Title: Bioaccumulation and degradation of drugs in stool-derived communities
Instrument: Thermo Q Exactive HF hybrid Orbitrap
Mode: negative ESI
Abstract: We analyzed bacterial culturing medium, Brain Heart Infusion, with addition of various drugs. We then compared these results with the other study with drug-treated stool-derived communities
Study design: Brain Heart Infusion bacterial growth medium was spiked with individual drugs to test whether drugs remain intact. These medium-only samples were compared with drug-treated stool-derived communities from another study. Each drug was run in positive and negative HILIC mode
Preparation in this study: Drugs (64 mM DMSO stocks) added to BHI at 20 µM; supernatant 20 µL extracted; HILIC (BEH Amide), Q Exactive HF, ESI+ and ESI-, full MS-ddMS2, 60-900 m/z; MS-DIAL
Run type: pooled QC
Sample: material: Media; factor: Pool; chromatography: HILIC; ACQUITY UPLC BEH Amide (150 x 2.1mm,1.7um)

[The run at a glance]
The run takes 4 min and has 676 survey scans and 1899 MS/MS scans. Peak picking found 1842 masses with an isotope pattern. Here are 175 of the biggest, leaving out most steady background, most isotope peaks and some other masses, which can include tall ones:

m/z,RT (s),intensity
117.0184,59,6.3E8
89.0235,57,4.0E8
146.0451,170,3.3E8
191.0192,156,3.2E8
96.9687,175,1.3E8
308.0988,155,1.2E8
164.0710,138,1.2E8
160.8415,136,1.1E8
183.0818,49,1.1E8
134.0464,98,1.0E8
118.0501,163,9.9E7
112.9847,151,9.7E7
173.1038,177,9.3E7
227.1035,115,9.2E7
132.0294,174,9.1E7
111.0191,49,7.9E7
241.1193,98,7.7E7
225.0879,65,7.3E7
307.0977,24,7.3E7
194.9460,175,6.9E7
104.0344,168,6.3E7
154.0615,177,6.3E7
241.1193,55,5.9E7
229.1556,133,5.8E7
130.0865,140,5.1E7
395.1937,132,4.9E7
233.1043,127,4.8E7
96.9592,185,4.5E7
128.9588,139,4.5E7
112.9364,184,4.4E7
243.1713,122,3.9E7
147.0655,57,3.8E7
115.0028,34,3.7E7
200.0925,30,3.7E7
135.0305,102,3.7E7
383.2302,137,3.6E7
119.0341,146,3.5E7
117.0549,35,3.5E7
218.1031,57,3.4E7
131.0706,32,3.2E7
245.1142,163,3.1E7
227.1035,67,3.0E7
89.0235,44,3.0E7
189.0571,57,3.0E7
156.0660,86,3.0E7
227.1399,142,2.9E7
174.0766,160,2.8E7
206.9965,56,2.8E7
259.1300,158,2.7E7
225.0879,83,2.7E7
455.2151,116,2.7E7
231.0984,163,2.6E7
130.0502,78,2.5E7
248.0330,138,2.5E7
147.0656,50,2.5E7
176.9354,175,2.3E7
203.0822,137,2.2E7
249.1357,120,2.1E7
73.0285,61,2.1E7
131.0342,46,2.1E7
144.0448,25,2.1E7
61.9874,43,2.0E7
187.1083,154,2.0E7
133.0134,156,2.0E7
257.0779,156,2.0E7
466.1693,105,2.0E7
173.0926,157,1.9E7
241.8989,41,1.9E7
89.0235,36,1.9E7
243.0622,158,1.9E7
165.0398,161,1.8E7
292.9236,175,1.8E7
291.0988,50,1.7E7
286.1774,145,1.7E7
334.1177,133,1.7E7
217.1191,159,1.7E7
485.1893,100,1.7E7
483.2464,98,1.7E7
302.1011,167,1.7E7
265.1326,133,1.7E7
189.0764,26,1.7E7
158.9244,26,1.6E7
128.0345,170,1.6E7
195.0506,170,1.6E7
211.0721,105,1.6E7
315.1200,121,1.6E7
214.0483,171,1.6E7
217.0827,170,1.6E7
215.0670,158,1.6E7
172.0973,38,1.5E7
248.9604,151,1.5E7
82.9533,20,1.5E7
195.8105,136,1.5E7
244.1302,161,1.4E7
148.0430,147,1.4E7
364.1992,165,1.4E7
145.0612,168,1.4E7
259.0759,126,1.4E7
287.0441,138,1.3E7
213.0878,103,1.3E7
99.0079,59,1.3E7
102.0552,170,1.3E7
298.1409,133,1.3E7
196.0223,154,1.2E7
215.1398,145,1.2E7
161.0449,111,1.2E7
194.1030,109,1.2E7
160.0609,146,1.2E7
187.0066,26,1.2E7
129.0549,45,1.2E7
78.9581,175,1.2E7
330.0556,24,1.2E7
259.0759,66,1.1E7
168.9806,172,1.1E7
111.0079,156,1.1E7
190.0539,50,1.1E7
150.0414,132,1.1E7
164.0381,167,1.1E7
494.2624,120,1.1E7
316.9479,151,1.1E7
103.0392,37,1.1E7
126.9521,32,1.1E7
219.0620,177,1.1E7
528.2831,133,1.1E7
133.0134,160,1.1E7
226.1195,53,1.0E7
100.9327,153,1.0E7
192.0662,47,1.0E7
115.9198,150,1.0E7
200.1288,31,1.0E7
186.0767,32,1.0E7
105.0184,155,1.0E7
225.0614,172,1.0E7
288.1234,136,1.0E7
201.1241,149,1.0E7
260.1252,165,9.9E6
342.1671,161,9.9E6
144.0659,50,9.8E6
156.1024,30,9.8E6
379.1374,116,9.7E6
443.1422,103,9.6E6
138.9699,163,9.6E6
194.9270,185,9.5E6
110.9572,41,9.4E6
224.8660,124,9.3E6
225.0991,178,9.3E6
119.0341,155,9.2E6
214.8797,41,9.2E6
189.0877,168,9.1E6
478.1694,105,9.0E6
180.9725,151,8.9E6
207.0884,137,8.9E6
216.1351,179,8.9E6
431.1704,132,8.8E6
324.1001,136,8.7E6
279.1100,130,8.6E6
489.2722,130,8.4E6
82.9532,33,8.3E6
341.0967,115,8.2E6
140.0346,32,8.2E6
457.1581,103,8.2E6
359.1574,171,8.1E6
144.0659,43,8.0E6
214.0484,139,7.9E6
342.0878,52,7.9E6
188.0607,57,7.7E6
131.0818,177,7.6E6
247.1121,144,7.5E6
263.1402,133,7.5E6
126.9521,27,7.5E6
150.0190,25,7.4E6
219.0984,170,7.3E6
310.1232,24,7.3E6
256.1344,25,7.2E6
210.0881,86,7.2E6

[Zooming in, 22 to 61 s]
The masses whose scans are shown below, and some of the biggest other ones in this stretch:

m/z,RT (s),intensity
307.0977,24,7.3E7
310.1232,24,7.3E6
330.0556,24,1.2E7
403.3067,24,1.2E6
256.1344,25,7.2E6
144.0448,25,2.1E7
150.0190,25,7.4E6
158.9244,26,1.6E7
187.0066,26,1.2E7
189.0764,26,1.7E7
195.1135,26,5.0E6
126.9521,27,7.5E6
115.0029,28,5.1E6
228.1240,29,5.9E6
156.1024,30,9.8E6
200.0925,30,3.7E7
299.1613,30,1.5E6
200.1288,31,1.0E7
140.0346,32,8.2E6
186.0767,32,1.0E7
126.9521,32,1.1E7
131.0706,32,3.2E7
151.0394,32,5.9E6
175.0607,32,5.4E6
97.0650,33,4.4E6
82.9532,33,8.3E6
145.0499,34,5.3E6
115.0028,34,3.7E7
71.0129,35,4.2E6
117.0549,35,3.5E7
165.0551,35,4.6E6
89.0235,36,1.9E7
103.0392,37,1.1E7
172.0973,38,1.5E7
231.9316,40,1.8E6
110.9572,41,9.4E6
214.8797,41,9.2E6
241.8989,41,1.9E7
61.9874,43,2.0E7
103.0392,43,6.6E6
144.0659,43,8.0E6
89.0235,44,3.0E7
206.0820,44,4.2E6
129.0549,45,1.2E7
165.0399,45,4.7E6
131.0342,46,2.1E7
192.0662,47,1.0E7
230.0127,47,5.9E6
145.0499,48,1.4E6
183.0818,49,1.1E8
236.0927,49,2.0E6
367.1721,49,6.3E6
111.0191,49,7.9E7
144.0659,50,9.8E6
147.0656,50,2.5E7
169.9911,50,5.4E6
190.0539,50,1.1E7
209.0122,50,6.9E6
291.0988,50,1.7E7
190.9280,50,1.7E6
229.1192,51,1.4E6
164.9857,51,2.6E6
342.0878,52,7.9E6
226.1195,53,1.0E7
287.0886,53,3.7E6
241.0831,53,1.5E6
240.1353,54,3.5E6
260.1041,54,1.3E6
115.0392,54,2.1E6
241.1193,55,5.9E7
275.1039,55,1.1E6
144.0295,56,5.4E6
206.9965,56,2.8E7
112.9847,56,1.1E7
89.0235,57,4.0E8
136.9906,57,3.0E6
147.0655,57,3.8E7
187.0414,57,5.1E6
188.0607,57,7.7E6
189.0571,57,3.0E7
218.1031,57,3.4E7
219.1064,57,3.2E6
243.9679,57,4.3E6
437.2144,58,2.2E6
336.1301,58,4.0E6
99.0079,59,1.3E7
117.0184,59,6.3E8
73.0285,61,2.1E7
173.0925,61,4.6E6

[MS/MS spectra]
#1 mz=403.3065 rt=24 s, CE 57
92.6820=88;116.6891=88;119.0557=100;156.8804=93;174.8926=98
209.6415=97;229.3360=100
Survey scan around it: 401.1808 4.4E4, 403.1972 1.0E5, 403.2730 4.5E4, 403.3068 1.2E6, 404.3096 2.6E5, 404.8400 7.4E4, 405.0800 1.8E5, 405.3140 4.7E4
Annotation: Best ion formula, uncertain: C22H43O6-. Some main peaks are unassigned, so the spectrum may be mixed.

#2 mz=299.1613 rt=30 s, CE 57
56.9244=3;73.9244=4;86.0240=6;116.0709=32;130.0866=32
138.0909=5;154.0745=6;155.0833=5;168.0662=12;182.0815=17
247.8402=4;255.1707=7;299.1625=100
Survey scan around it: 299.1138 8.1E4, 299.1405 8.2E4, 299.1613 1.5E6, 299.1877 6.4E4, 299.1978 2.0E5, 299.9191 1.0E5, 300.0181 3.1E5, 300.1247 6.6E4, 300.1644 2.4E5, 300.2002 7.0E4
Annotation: Tentative formulas, best first: C14H23N2O5- 0.88. The first would be C14H24N2O5 as [M-H]-. If C14H23N2O5-: fragments: 255.1707 C13H23N2O3-, 182.0815 C9H12NO3-, 168.0662 C8H10NO3-, 138.0909 C8H12NO-, 130.0866 C6H12NO2-, 116.0709 C5H10NO2-, 86.0240 C3H4NO2-. Mass differences fit CO2 to 255.1707.

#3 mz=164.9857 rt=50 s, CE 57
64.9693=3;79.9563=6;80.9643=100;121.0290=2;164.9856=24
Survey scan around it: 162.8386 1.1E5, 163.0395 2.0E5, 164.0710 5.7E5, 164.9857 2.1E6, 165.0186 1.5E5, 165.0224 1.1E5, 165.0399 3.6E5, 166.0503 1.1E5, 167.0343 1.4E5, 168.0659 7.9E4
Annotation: Likely formula C4H6O5S ([M-H]-, ion C4H5O5S-). Confidence 0.99.
Candidates for C4H6O5S [M-H]-, with the chance of each: 20% 5-oxooxolane-3-sulfonic acid, O=C1CC(S(=O)(=O)O)CO1; 10% 5-oxooxolane-2-sulfonic acid, O=C1CCC(S(=O)(=O)O)O1; 4% 2-oxooxolane-3-sulfonic acid, O=C1OCCC1S(=O)(=O)O; 66% something else
Peaks: 164.9856 precursor; 80.9643 HO3S-

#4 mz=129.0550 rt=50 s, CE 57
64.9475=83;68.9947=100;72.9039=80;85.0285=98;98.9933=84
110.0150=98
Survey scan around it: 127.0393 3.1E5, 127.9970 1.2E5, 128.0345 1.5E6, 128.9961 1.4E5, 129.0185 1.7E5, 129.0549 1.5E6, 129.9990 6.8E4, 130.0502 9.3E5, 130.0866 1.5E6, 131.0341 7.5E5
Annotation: Best ion formula, uncertain: C6H9O3-. A better scan would help confirm this. Some main peaks are unassigned, so the spectrum may be mixed.

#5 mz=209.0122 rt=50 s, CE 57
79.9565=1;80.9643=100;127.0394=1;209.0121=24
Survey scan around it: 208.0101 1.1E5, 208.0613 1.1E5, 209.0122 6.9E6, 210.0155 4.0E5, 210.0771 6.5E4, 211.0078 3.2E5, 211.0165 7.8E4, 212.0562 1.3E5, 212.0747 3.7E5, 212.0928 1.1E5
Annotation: Likely formula C6H10O6S ([M-H]-, ion C6H9O6S-). Confidence 1.00.
Peaks: 209.0121 precursor; 80.9643 HO3S-

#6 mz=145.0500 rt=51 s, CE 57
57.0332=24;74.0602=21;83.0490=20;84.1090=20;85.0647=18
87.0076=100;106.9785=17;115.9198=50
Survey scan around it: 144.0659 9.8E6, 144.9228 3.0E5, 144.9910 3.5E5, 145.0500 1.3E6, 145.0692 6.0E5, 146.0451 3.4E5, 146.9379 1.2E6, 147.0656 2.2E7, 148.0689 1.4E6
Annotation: Best ion formula, uncertain: C6H9O4-. Confidence 0.87.
Peaks: 87.0076 C3H3O3-; 83.0490 C5H7O-; 57.0332 C3H5O-

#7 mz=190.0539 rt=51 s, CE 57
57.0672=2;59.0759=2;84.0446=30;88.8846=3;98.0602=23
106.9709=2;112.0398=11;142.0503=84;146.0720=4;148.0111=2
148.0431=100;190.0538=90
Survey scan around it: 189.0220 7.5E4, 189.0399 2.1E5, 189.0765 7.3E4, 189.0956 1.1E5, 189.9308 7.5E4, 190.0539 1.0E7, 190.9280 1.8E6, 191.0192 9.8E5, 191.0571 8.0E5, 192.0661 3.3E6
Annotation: C7H13NO3S, seen as [M-H]-. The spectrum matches N-acetyl-dl-methionine, CSCCC(N=C(C)O)C(=O)O (MSI level 2).
Peaks: 190.0538 precursor; 148.0431 C5H10NO2S-; 142.0503 C6H8NO3-; 112.0398 C5H6NO2-; 98.0602 C5H8NO-; 84.0446 C4H6NO-

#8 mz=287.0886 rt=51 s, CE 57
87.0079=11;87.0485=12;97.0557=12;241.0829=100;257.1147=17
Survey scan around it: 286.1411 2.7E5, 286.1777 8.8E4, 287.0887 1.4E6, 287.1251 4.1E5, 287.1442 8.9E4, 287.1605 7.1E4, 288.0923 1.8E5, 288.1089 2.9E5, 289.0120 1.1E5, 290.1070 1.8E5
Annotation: Best ion formula, uncertain: C9H20O8P-. Confidence 0.54.
Peaks: 241.0829 C8H18O6P-; 87.0079 C3H3O3-

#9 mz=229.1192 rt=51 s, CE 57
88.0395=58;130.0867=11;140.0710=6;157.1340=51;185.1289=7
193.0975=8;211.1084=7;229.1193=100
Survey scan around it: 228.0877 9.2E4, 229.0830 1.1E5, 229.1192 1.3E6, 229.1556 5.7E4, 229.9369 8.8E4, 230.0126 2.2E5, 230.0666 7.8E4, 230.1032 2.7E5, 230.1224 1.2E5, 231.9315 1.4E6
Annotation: Likely formula C10H18N2O4 ([M-H]-, ion C10H17N2O4-). Confidence 0.99. Class: Carboxylic acids and derivatives.
Peaks: 229.1193 precursor; 211.1084 C10H15N2O3-; 193.0975 C10H13N2O2-; 185.1289 C9H17N2O2-; 157.1340 C8H17N2O-; 140.0710 C7H10NO2-; 130.0867 C6H12NO2-; 88.0395 C3H6NO2-

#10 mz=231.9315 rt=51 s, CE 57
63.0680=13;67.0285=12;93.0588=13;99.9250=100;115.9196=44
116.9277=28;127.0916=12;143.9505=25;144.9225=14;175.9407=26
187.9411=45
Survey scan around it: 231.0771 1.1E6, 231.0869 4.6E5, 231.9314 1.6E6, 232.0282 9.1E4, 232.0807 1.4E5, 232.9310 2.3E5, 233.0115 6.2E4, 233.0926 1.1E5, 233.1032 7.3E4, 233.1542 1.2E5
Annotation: Reads as inorganic or metal-containing ion. Confidence 0.80.

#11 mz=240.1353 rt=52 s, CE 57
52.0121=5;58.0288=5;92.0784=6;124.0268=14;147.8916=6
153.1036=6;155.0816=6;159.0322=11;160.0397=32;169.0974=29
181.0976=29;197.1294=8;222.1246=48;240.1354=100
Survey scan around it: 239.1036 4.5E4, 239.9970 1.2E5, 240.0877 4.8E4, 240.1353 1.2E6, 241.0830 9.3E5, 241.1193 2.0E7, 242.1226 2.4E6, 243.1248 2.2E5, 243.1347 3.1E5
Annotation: Tentatively CC(C)CC1NC(=O)C(CCC(N)=O)NC1=O or a related isomer (C11H19N3O3, [M-H]-). Confidence 0.57. Class: Carboxylic acids and derivatives.
Peaks: 240.1354 precursor; 222.1246 C11H16N3O2-; 197.1294 C10H17N2O2-; 181.0976 C9H13N2O2-; 169.0974 C8H13N2O2-; 155.0816 C7H11N2O2-; 153.1036 C8H13N2O-; 58.0288 C2H4NO-

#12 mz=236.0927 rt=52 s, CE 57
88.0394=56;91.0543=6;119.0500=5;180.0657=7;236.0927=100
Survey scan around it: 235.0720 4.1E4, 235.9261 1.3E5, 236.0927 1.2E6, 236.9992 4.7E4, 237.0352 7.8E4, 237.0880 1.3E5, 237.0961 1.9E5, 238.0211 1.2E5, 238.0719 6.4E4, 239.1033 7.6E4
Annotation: Likely formula C12H15NO4 ([M-H]-, ion C12H14NO4-). Confidence 0.89.
Peaks: 236.0927 precursor; 180.0657 C9H10NO3-; 119.0500 C8H7O-; 91.0543 C7H7-; 88.0394 C3H6NO2-

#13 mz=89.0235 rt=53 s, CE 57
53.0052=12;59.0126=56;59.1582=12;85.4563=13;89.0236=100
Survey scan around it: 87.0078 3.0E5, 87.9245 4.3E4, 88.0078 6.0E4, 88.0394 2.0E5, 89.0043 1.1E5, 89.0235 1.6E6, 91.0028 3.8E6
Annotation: Likely formula C3H6O3 ([M-H]-, ion C3H5O3-). A better scan would help confirm this. Confidence 0.74.
Candidates for C3H6O3 [M-H]-, with the chance of each: 5% 3-hydroxypropionic acid, O=C(O)CCO; 3% Methoxyacetic acid, COCC(=O)O; 3% 3-(hydroxymethyl)oxiran-2-ol, OCC1OC1O; 89% something else
Peaks: 89.0236 precursor; 59.0126 C2H3O2-

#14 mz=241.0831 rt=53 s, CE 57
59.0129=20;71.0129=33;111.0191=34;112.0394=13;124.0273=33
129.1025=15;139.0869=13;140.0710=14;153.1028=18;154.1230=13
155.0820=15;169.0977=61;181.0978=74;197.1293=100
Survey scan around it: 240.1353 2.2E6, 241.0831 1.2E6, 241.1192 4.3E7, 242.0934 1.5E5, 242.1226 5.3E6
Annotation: Comes out with scan 8, whose fragments include this mass, so it may be a piece formed before the scan. From this scan alone: Small ions: 112.0394 C5H6NO2-, 71.0129 C3H3O2-, 59.0129 C2H3O2-. The spectrum may be mixed.

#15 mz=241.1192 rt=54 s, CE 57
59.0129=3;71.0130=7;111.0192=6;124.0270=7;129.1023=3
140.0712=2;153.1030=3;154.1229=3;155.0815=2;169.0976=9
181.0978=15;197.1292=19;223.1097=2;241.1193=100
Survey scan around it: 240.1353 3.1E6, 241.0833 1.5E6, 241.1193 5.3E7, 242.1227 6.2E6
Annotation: Composition C11H17N2O4-; not identified further. Confidence 1.00.
Peaks: 241.1193 precursor; 197.1292 C10H17N2O2-; 181.0978 C9H13N2O2-; 169.0976 C8H13N2O2-; 155.0815 C7H11N2O2-; 154.1229 C9H16NO-; 153.1030 C8H13N2O-; 140.0712 C7H10NO2-; 129.1023 C6H13N2O-; 111.0192 C4H3N2O2-; 71.0130 C3H3O2-; 59.0129 C2H3O2-

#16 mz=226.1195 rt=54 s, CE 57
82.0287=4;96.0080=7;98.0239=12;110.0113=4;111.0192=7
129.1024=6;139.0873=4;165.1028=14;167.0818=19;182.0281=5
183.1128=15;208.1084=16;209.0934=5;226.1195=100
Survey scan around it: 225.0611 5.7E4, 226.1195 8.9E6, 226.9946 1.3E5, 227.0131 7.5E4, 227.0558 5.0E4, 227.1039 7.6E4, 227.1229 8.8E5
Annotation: Likely formula C10H17N3O3 ([M-H]-, ion C10H16N3O3-). Confidence 0.97. Class: Carboxylic acids and derivatives.
Candidates for C10H17N3O3 [M-H]-, with the chance of each: 44% CC(C)CC1NC(=O)C(CC(N)=O)NC1=O; 21% Cordycedipeptide A, CCC(C)C1NC(=O)C(CC(N)=O)NC1=O; 35% something else
Peaks: 226.1195 precursor; 209.0934 C10H13N2O3-; 208.1084 C10H14N3O2-; 183.1128 C9H15N2O2-; 167.0818 C8H11N2O2-; 165.1028 C9H13N2O-; 139.0873 C7H11N2O-; 129.1024 C6H13N2O-; 111.0192 C4H3N2O2-; 98.0239 C4H4NO2-; 96.0080 C4H2NO2-; 82.0287 C4H4NO-

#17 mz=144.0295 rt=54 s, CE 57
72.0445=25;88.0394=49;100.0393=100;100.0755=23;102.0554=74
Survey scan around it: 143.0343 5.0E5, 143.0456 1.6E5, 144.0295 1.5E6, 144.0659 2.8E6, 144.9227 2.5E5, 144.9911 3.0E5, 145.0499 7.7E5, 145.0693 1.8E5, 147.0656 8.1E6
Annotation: Best ion formula, uncertain: C5H6NO4-. Confidence 0.52. The spectrum may be mixed.
Candidates for C5H7NO4 [M-H]-, with the chance of each: 49% 2-(oxaldehydoylamino)propanoic acid, CC(NC(=O)C=O)C(=O)O; 51% something else
Peaks: 100.0393 C4H6NO2-; 88.0394 C3H6NO2-; 72.0445 C3H6NO-

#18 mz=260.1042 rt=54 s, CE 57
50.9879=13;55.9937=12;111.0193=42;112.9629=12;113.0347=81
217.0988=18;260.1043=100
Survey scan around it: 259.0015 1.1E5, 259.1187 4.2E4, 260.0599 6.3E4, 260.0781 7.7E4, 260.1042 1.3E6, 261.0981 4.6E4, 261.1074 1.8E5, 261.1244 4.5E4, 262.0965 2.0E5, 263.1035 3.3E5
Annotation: Likely formula C13H15N3O3 ([M-H]-, ion C13H14N3O3-). A better scan would help confirm this. Confidence 0.74.
Peaks: 260.1043 precursor; 113.0347 C4H5N2O2-; 111.0193 C4H3N2O2-

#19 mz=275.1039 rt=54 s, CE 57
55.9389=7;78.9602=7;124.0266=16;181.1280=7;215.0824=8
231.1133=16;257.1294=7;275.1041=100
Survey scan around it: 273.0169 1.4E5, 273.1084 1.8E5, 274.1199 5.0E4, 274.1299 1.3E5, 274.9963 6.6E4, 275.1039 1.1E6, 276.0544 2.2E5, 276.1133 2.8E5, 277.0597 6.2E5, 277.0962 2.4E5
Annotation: Best ion formula, uncertain: C14H15N2O4-. A better scan would help confirm this. Confidence 0.76.
Peaks: 275.1041 precursor; 231.1133 C13H15N2O2-; 215.0824 C12H11N2O2-

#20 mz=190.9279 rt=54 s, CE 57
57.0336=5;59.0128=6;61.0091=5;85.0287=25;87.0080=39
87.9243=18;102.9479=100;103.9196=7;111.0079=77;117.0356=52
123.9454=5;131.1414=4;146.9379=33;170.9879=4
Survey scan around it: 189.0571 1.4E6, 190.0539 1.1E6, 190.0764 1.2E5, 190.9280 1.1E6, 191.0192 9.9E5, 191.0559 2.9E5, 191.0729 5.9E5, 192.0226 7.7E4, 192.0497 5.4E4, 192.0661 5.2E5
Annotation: Reads as inorganic or metal-containing ion. Confidence 0.80. The spectrum may be mixed.

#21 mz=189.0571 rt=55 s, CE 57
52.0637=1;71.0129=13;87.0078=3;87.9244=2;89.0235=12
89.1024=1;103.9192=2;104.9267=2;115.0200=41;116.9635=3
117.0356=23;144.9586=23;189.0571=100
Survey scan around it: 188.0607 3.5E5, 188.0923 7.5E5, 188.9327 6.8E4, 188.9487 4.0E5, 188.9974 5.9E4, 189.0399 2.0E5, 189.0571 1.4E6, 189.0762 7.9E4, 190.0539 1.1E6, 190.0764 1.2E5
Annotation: Small ions: 89.0235 C3H5O3-, 87.0078 C3H3O3-, 71.0129 C3H3O2-. Possible markers: 89.0235 (lactate).

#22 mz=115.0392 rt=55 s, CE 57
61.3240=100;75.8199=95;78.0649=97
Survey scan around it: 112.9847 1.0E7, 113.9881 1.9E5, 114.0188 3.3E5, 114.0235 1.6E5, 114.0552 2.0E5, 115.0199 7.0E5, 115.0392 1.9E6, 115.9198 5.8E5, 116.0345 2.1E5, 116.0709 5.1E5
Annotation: Composition C5H7O3-; not identified further. A better scan would help confirm this.

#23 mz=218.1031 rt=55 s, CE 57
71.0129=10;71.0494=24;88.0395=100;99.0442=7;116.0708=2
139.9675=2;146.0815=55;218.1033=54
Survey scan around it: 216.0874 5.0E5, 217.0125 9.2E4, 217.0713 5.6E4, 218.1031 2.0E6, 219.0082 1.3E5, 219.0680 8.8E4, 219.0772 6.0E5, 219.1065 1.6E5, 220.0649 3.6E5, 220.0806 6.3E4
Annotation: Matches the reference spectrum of pantothenic acid. Formula C9H17NO5, ion [M-H]-, structure CC(C)(CO)C(O)C(=O)NCCC(=O)O. Belongs to Organooxygen compounds.
Peaks: 218.1033 precursor; 146.0815 C6H12NO3- from *NC(=O)C(O)C(C)(C)CO; 116.0708 C5H10NO2-; 99.0442 C5H7O2-; 88.0395 C3H6NO2-; 71.0494 C4H7O- from *C(C)(C)CO; 71.0129 C3H3O2-

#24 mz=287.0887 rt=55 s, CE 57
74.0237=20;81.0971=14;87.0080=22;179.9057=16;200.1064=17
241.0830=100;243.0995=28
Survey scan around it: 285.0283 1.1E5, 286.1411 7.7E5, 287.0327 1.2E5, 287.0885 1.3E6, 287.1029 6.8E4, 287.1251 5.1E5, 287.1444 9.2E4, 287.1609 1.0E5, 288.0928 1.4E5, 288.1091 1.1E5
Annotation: Composition C11H15N2O7-; not identified further. Confidence 0.97. Class: Pyrimidine nucleosides. A better scan would help confirm this.
Peaks: 241.0830 C10H13N2O5-; 87.0080 C3H3O3-; 74.0237 C2H4NO2-

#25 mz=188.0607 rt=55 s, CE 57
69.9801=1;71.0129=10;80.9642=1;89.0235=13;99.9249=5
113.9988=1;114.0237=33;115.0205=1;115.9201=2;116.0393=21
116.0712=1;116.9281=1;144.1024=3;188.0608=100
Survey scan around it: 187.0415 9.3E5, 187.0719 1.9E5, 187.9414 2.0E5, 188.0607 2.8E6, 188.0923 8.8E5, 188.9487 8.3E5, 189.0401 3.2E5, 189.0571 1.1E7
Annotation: Unknown.

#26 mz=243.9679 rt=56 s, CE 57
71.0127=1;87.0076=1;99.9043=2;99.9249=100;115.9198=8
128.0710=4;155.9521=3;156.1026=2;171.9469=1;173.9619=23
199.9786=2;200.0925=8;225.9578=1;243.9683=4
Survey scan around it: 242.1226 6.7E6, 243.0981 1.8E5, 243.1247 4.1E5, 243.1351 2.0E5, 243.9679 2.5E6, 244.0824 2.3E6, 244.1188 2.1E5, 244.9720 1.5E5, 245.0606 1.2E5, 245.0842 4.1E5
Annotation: Reads as inorganic or metal-containing ion. Confidence 0.80. The spectrum may be mixed.

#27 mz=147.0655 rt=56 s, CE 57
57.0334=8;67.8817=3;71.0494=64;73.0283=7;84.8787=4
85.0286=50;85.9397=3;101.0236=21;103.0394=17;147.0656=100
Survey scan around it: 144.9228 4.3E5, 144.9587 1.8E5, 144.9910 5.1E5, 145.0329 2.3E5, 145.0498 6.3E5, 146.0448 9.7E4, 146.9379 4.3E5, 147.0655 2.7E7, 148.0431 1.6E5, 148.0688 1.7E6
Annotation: Composition C6H11O4-; not identified further. Confidence 1.00.
Peaks: 147.0656 precursor; 103.0394 C4H7O3-; 101.0236 C4H5O3-; 85.0286 C4H5O2-; 73.0283 C3H5O2-; 71.0494 C4H7O-; 57.0334 C3H5O-

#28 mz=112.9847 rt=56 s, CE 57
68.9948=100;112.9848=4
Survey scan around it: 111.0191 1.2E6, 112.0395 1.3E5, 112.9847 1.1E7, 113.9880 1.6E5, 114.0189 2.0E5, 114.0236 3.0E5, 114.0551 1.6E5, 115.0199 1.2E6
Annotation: [M-H]- of C2HF3O2, probably Trifluoroacetic acid, O=C(O)C(F)(F)F. Confidence 0.77. Class: Carboxylic acids and derivatives. A better scan would help confirm this.
Candidates for C2HF3O2 [M-H]-, with the chance of each: 77% Trifluoroacetic acid, O=C(O)C(F)(F)F; 23% something else
Peaks: 112.9848 precursor; 68.9948 CF3-

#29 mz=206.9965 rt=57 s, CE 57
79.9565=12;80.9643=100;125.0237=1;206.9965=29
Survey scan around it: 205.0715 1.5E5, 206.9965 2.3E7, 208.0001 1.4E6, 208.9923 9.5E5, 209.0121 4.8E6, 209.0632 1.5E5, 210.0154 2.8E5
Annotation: Likely formula C6H8O6S ([M-H]-, ion C6H7O6S-). Confidence 0.99.
Candidates for C6H8O6S [M-H]-, with the chance of each: 31% hydroxy-[5-(hydroxymethyl)furan-2-yl]methanesulfonic acid, O=S(=O)(O)C(O)c1ccc(CO)o1; 5% 2-(2,5-dioxooxolan-3-yl)ethanesulfonic acid, O=C1CC(CCS(=O)(=O)O)C(=O)O1; 5% (4-methyl-2,5-dioxooxolan-3-yl)methanesulfonic acid, CC1C(=O)OC(=O)C1CS(=O)(=O)O; 3% 4.5-Dimethyl-3-hydroxy-2,5-dihydrofuran-2-one sulfate, CC1=C(OS(=O)(=O)O)C(=O)OC1C; 56% something else
Peaks: 206.9965 precursor; 80.9643 HO3S-

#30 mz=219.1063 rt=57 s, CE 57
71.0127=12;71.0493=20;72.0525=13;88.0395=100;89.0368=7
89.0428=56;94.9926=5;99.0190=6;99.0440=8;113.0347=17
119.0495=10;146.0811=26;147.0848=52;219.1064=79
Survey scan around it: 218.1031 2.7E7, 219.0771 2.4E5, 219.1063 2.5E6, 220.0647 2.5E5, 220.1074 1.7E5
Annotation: [M-H]- of C9H17NO5, probably pantothenic acid, CC(C)(CO)C(O)C(=O)NCCC(=O)O. Confidence 0.89. Class: Organooxygen compounds. The selected precursor is its M+1 isotope peak.

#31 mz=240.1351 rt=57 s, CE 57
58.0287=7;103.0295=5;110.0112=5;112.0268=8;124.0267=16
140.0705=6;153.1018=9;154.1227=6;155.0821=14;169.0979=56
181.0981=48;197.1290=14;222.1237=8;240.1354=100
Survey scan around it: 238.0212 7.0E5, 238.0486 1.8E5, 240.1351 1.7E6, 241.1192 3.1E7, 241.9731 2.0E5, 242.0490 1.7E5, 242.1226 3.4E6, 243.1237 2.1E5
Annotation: Tentatively CC(C)CC1NC(=O)C(CCC(N)=O)NC1=O or a related isomer (C11H19N3O3, [M-H]-). Confidence 0.52.
Peaks: 240.1354 precursor; 222.1237 C11H16N3O2-; 197.1290 C10H17N2O2-; 181.0981 C9H13N2O2-; 169.0979 C8H13N2O2-; 155.0821 C7H11N2O2-; 154.1227 C9H16NO-; 153.1018 C8H13N2O-; 140.0705 C7H10NO2-; 58.0287 C2H4NO-

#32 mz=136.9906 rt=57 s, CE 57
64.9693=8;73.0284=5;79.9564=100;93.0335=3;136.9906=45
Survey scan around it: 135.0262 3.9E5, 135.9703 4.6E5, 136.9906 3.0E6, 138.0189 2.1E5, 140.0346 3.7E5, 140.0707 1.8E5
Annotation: Likely formula C3H6O4S ([M-H]-, ion C3H5O4S-). Confidence 0.99.
Candidates for C3H6O4S [M-H]-, with the chance of each: 12% 2-oxopropane-1-sulfonic acid, CC(=O)CS(=O)(=O)O; 4% oxiran-2-ylmethanesulfonic acid, O=S(=O)(O)CC1CO1; 84% something else
Peaks: 136.9906 precursor; 73.0284 C3H5O2-; 64.9693 HO2S-

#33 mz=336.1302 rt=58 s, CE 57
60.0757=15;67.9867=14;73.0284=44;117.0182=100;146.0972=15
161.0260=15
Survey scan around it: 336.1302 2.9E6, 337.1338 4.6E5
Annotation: Tentative formulas, best first: C13H22NO9- 0.75. The first would be C13H23NO9 as [M-H]-. If C13H22NO9-: fragments: 146.0972 C10H12N-, 117.0182 C4H5O4-, 73.0284 C3H5O2-.

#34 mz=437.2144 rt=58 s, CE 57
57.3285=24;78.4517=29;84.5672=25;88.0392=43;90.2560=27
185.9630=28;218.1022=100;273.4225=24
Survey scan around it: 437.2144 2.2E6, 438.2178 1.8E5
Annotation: Comes out with scan 23, and together they fit one molecule, C9H17NO5, as [M-H]- there and [2M-H]- here. So this ion is probably C18H33N2O10-.
Peaks: 218.1022 C9H16NO5-; 88.0392 C3H6NO2-

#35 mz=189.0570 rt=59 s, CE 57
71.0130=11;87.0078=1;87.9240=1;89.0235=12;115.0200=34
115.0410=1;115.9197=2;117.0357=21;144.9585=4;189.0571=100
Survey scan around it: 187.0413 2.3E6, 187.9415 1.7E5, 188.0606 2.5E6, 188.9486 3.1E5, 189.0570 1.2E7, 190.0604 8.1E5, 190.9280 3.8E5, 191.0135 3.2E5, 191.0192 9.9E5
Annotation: Small ions: 89.0235 C3H5O3-, 71.0130 C3H3O2-. Possible markers: 89.0235 (lactate).

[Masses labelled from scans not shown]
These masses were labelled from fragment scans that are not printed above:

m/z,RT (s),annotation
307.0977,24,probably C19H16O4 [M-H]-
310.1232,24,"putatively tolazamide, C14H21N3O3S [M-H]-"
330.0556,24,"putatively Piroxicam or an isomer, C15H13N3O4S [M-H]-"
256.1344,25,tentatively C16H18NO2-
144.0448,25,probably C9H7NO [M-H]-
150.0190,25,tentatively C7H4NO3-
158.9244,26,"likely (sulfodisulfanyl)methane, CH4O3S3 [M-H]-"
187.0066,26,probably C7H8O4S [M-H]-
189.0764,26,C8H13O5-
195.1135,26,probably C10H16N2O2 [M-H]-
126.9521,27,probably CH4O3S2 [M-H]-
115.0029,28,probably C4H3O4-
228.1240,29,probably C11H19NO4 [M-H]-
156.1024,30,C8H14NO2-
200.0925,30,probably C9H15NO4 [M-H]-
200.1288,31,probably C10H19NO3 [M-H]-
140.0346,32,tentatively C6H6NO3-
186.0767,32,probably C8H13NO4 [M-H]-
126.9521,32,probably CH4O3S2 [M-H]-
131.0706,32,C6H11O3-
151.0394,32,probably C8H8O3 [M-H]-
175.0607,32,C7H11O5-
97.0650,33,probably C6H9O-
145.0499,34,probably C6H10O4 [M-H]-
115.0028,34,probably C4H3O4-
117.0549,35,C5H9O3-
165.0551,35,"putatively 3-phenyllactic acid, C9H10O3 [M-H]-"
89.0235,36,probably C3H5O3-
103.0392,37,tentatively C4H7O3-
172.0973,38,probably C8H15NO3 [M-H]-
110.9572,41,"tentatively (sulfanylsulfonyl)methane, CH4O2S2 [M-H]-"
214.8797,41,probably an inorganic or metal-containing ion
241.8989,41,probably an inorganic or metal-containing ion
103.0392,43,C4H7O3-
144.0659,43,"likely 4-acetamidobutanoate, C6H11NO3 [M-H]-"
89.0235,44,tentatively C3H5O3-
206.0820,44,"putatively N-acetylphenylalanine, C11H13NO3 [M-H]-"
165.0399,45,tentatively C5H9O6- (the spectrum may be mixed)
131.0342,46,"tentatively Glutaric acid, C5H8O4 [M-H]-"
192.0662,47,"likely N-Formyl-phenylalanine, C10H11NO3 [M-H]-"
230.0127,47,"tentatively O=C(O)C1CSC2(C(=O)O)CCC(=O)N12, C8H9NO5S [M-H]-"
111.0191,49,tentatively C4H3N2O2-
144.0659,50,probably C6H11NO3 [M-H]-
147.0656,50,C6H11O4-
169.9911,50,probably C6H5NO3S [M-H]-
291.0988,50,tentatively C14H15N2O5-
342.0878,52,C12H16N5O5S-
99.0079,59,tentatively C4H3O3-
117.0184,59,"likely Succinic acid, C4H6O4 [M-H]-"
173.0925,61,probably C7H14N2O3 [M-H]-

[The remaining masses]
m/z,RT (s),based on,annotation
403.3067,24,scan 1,tentatively C22H43O6- (the spectrum may be mixed)
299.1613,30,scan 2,unknown
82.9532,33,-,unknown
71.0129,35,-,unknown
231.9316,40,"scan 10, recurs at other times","probably an inorganic or metal-containing ion (perhaps background, or a peak's tail)"
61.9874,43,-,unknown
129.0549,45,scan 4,tentatively C6H9O3- (the spectrum may be mixed)
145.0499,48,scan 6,tentatively C6H9O4-
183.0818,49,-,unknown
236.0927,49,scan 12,probably C12H15NO4 [M-H]-
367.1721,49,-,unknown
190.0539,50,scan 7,"putatively N-acetyl-dl-methionine, C7H13NO3S [M-H]-"
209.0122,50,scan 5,probably C6H10O6S [M-H]-
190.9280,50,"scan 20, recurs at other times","probably an inorganic or metal-containing ion (perhaps background, or a peak's tail)"
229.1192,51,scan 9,probably C10H18N2O4 [M-H]-
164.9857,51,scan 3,probably C4H6O5S [M-H]-
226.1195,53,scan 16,probably C10H17N3O3 [M-H]-
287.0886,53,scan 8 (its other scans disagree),tentatively C9H20O8P-
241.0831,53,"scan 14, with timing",probably an in-source fragment of the molecule that gives 287.0886 (tentatively C9H20O8P-)
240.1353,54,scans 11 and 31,"tentatively CC(C)CC1NC(=O)C(CCC(N)=O)NC1=O or an isomer, C11H19N3O3 [M-H]-"
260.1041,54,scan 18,probably C13H15N3O3 [M-H]-
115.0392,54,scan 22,probably C5H7O3-
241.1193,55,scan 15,C11H17N2O4-
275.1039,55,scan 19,tentatively C14H15N2O4-
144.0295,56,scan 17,tentatively C5H6NO4- (the spectrum may be mixed)
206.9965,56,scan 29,probably C6H8O6S [M-H]-
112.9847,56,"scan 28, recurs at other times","likely Trifluoroacetic acid, C2HF3O2 [M-H]-, usually a lab contaminant (perhaps background, or a peak's tail)"
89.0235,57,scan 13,probably C3H6O3 [M-H]-
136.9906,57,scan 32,probably C3H6O4S [M-H]-
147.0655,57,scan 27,C6H11O4-
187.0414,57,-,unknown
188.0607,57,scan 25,unknown
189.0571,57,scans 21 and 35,unknown
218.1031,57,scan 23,"putatively pantothenic acid, C9H17NO5 [M-H]-"
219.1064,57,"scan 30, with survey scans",probably an isotope peak of 218.1031
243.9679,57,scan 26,probably an inorganic or metal-containing ion
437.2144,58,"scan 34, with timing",probably [2M-H]- of the molecule that gives 218.1031 (putatively pantothenic acid)
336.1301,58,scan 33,unknown
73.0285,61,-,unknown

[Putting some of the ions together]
- At 57 s, 2 masses probably come from one molecule, putatively pantothenic acid (C9H17NO5): 218.1031 [M-H]- and 437.2144 [2M-H]-.